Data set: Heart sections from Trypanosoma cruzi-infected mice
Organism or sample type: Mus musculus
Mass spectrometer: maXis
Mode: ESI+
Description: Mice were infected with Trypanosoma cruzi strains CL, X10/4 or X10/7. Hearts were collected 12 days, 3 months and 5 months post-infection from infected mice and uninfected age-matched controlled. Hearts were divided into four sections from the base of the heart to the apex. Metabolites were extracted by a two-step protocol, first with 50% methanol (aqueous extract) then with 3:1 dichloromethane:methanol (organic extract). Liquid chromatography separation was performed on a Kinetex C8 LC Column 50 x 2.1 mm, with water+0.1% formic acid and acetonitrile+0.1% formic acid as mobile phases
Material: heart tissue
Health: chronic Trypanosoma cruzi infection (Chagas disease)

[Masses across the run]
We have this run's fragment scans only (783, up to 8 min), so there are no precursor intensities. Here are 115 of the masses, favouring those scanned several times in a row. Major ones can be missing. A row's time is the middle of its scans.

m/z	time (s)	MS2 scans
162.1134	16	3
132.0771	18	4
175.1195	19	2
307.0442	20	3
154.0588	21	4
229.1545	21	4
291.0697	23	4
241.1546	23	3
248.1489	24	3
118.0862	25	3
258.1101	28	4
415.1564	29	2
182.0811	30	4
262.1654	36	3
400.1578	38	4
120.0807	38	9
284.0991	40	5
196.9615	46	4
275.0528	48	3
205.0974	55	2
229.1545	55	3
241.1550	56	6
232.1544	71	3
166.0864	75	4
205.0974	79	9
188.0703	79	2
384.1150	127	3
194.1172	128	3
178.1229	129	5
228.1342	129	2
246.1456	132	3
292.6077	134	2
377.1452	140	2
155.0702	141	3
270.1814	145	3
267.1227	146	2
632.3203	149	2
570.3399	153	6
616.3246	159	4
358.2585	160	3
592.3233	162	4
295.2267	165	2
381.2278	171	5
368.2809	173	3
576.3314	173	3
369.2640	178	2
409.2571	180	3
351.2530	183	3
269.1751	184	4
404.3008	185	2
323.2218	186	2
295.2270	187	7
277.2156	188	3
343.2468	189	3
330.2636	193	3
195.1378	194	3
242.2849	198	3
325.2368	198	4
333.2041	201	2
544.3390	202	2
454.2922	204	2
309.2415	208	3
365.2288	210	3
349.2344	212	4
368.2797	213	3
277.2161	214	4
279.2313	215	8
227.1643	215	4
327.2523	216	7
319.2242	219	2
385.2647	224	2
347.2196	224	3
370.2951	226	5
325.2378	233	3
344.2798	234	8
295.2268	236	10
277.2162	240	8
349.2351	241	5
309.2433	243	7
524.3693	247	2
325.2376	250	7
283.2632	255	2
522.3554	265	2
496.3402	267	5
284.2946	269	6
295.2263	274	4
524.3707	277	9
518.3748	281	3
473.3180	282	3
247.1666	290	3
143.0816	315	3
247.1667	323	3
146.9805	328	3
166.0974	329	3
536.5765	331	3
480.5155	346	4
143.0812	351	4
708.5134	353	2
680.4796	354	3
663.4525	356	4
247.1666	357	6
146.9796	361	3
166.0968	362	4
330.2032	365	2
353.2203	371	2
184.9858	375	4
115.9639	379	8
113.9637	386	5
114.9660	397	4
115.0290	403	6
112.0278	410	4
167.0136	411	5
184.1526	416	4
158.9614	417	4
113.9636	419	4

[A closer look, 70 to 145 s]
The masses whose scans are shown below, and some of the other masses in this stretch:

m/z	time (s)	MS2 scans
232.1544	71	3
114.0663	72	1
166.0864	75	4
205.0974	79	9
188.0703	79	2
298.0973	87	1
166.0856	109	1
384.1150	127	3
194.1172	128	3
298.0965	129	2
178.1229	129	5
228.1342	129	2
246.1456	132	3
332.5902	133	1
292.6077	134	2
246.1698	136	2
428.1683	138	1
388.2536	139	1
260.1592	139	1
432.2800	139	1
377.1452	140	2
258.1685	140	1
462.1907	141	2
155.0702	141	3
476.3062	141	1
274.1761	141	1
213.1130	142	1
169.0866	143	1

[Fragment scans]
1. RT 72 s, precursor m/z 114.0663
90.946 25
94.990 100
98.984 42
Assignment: Tentative composition C4H8N3O+.

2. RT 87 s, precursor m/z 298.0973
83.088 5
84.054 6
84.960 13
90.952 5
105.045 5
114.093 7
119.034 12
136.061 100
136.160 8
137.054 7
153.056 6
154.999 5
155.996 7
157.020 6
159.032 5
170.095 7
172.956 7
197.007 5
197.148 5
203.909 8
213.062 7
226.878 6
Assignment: Tentatively 5'-methylthioadenosine, CSCC1OC(n2cnc3c(N)ncnc32)C(O)C1O (C11H15N5O3S, [M+H]+). This scan alone may not settle the call.
Ranked candidates for C11H15N5O3S [M+H]+:
5'-methylthioadenosine, CSCC1OC(n2cnc3c(N)ncnc32)C(O)C1O: 0.51
CSC1C(O)C(CO)OC1n1cnc2c(N)ncnc21: 0.04
2-(6-aminopurin-9-yl)-5-(2-sulfanylethyl)oxolane-3,4-diol, Nc1ncnc2c1ncn2C1OC(CCS)C(O)C1O: 0.03
something else: 0.42

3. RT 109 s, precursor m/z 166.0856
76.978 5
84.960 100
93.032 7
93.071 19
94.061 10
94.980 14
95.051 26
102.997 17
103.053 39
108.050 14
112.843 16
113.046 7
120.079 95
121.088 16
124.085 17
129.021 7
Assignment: Losses from the precursor: CH2O2 to 120.079. Small ions: 93.071 C7H9+.

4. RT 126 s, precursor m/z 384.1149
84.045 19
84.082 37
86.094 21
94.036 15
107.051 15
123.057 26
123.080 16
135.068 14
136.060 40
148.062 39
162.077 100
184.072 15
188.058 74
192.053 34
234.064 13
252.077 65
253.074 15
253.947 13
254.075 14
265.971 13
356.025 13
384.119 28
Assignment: Fragments: 184.072 C7H10N3O3+, 148.062 C6H6N5+, 136.060 C4H10NO4+, 123.080 C8H11O+, 84.082 C5H10N+, 84.045 C4H6NO+. [M+H]+ of C14H17N5O8; probably S-N6-succinyladenosine, O=C(O)CC(Nc1ncnc2c1ncn2C1OC(CO)C(O)C1O)C(=O)O or a near isomer.
Ranked candidates for C14H17N5O8 [M+H]+:
S-N6-succinyladenosine, O=C(O)CC(Nc1ncnc2c1ncn2C1OC(CO)C(O)C1O)C(=O)O: 0.48
something else: 0.52

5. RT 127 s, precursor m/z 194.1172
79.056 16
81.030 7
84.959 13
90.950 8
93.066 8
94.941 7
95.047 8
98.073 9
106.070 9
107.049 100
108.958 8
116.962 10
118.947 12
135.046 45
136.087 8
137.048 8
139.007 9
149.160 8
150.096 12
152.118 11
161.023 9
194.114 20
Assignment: The ion is C11H16NO2+.

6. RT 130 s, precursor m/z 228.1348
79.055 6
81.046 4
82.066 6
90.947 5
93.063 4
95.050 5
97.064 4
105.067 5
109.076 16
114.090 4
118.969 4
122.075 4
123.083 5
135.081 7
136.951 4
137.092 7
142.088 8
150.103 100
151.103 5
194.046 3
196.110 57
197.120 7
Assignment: Tentative composition C10H18N3O3+. This scan alone may not settle the call.

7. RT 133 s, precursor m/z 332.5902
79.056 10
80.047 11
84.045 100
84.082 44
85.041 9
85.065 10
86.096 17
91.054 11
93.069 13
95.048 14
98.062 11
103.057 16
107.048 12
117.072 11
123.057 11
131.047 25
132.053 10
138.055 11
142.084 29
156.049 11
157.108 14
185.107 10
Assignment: Small ions: 86.096 C5H12N+, 85.041 C3H5N2O+, 84.082 C5H10N+, 84.045 C4H6NO+.

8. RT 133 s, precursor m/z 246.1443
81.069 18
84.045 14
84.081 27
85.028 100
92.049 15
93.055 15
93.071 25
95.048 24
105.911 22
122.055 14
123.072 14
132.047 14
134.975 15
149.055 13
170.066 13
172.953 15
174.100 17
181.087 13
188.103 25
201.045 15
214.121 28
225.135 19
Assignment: Small ions: 84.081 C5H10N+, 84.045 C4H6NO+. Tentative formulas, best first: C10H20N3O4+ 0.10.

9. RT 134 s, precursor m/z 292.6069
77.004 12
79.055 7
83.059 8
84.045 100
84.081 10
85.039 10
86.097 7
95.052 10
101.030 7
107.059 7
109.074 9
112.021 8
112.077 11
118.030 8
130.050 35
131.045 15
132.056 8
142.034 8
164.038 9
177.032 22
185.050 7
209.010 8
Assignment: Small ions: 86.097 C5H12N+, 85.039 C3H5N2O+, 84.081 C5H10N+, 84.045 C4H6NO+, 79.055 C6H7+.

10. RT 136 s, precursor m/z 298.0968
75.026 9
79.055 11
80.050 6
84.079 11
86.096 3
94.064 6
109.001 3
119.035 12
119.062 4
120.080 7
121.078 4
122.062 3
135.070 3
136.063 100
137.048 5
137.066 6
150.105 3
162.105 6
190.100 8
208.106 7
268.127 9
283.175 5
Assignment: Fragments: 119.035 C5H3N4+, 84.079 C5H10N+. Tentatively 5'-methylthioadenosine, CSCC1OC(n2cnc3c(N)ncnc32)C(O)C1O (C11H15N5O3S, [M+H]+).
Ranked candidates for C11H15N5O3S [M+H]+:
5'-methylthioadenosine, CSCC1OC(n2cnc3c(N)ncnc32)C(O)C1O: 0.69
something else: 0.31

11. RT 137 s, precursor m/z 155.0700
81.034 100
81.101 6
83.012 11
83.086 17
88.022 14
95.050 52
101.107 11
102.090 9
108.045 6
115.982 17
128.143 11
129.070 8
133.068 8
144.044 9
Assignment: Losses from the precursor: C2H4O2 to 95.050. Assigned ions: 95.050 C6H7O+, 83.086 C6H11+, 83.012 C4H3O2+, 81.034 C5H5O+. Ion C8H11O3+, likely [M+H]+ of C8H10O3; structure open.
Ranked candidates for C8H10O3 [M+H]+:
methyl 3-(furan-3-yl)propanoate, COC(=O)CCc1ccoc1: 0.08
Furfuryl propionate, CCC(=O)OCc1ccco1: 0.08
furan-3-ylmethyl propanoate, CCC(=O)OCc1ccoc1: 0.06
something else: 0.78

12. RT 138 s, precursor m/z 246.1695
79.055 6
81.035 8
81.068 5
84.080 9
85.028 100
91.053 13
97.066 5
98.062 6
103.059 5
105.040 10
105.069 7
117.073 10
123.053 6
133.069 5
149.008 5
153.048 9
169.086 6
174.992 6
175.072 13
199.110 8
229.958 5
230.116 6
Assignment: Fragments: 91.053 C7H7+, 85.028 C4H5O2+, 84.080 C5H10N+. Tentative composition C12H24NO4+.

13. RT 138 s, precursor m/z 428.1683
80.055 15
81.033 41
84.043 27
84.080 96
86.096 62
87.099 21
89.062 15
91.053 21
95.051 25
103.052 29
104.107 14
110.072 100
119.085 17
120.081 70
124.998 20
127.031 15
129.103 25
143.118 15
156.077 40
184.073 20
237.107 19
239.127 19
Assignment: Tentative composition C21H27NNaO7+. This spectrum alone may not be enough to confirm it.
Ranked candidates for C21H27NO7 [M+Na]+:
Clivoline, C=CC1=CC(C)C(C)(OC(C)=O)C(=O)OCC2=CCN(C)CCC(OC1=O)C2=O: 0.29
Clivorine, C=CC1=CC(C)C(C)(OC(C)=O)C(=O)OCC2=CC[N+]3(C)CCC(OC1=O)C23[O-]: 0.03
something else: 0.68

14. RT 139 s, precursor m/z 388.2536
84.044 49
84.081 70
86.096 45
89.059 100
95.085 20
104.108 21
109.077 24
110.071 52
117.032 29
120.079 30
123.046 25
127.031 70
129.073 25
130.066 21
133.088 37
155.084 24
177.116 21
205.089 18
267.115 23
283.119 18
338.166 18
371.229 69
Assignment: The ion is C16H38NO9+. This scan alone may not settle the call.

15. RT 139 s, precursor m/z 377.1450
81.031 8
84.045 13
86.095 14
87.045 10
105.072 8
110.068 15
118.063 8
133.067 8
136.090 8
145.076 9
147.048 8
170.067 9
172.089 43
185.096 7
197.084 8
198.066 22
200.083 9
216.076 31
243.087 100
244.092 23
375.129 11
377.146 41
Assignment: Likely Riboflavin, Cc1cc2nc3c(=O)[nH]c(=O)nc-3n(CC(O)C(O)C(O)CO)c2cc1C (C17H20N4O6, [M+H]+).
Ranked candidates for C17H20N4O6 [M+H]+:
Riboflavin, Cc1cc2nc3c(=O)[nH]c(=O)nc-3n(CC(O)C(O)C(O)CO)c2cc1C: 0.76
Cc1cc2nc(-c3nnco3)c(=O)n(CC(O)C(O)C(O)CO)c2cc1C: 0.08
Cc1cc2nc3[nH]c(=O)n(CC(O)C(O)C(O)CO)c(=O)c3nc2cc1C: 0.08
something else: 0.08

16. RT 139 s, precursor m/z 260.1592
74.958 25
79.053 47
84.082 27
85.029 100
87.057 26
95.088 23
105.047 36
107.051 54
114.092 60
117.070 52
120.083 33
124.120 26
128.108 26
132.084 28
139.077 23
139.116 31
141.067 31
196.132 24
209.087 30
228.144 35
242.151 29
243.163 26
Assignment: Small ions: 85.029 C4H5O2+, 84.082 C5H10N+.

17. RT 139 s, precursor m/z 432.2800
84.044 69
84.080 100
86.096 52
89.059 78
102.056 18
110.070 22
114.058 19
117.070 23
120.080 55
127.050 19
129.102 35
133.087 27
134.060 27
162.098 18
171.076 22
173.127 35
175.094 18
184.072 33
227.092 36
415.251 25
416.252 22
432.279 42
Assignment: Losses from the precursor: NH3 to 415.251. Small ions: 117.070 C9H9+, 89.059 C4H9O2+, 86.096 C5H12N+, 84.080 C5H10N+, 84.044 C4H6NO+.

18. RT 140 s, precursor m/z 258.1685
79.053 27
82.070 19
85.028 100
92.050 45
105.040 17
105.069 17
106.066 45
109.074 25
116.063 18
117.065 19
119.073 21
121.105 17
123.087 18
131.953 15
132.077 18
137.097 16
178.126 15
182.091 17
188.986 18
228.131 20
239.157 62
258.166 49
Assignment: The ion is C13H24NO4+. This scan alone may not settle the call.

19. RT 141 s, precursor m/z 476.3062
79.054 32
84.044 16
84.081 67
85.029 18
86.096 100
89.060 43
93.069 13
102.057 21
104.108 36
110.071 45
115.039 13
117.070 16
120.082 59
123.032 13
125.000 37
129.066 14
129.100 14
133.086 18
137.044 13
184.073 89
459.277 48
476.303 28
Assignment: Losses from the precursor: NH3 to 459.277. Small ions: 104.108 C5H14NO+, 89.060 C4H9O2+, 86.096 C5H12N+, 85.029 C4H5O2+, 84.081 C5H10N+.

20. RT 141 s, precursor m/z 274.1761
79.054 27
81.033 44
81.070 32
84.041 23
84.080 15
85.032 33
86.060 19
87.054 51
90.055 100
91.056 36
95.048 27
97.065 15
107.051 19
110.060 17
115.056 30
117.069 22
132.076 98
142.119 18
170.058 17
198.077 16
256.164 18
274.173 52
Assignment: Losses from the precursor: H2O to 256.164. Tentative composition C12H24N3O4+. This scan alone may not settle the call.

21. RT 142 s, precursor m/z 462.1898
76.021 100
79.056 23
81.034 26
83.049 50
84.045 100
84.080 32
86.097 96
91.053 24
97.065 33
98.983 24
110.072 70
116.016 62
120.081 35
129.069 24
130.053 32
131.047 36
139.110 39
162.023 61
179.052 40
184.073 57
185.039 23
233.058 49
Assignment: Small ions: 120.081 C8H10N+, 86.097 C5H12N+, 84.080 C5H10N+, 84.045 C4H6NO+, 79.056 C6H7+.

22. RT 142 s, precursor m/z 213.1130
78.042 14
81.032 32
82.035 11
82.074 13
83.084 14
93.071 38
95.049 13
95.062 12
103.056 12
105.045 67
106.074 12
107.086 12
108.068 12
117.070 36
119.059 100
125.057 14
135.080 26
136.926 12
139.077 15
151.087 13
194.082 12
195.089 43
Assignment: Tentative composition C11H17O4+. This scan alone may not settle the call. Much of the strong signal is not assigned to this ion.

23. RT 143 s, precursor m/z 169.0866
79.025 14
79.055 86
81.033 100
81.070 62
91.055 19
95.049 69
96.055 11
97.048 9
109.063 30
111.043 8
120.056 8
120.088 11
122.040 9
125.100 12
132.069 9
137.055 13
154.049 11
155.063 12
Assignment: Assigned product ions: 81.033 C5H5O+, 79.055 C6H7+. Ion C9H13O3+, likely [M+H]+ of C9H12O3; structure open.

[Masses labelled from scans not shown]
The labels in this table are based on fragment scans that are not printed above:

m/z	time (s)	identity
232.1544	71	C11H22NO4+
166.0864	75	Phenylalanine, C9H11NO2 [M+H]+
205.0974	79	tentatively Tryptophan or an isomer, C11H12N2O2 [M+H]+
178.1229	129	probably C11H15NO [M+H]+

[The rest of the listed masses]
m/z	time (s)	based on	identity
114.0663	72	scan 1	tentatively C4H8N3O+
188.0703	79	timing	probably [M+H-NH3]+ of the molecule that gives 205.0974 (tentatively Tryptophan or an isomer)
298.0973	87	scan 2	tentatively 5'-methylthioadenosine, C11H15N5O3S [M+H]+
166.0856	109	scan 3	unknown
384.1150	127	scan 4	likely S-N6-succinyladenosine or an isomer, C14H17N5O8 [M+H]+
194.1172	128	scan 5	probably C11H16NO2+
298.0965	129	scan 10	tentatively 5'-methylthioadenosine, C11H15N5O3S [M+H]+
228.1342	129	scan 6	tentatively C10H18N3O3+
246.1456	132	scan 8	unknown
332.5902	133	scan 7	unknown
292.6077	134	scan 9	unknown
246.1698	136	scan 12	tentatively C12H24NO4+
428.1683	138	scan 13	tentatively C21H27NNaO7+
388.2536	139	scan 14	probably C16H38NO9+
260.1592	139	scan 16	unknown
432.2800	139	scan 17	unknown
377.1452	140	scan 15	likely Riboflavin, C17H20N4O6 [M+H]+
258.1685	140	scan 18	probably C13H24NO4+
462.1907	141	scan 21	unknown
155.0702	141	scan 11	probably C8H10O3 [M+H]+
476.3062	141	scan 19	unknown
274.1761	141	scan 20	tentatively C12H24N3O4+
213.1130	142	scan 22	tentatively C11H17O4+ (the spectrum may be mixed)
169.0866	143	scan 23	probably C9H12O3 [M+H]+

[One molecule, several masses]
- At 79 s, 2 masses probably come from one molecule, tentatively Tryptophan or an isomer (C11H12N2O2): 205.0974 [M+H]+ and 188.0703 [M+H-NH3]+.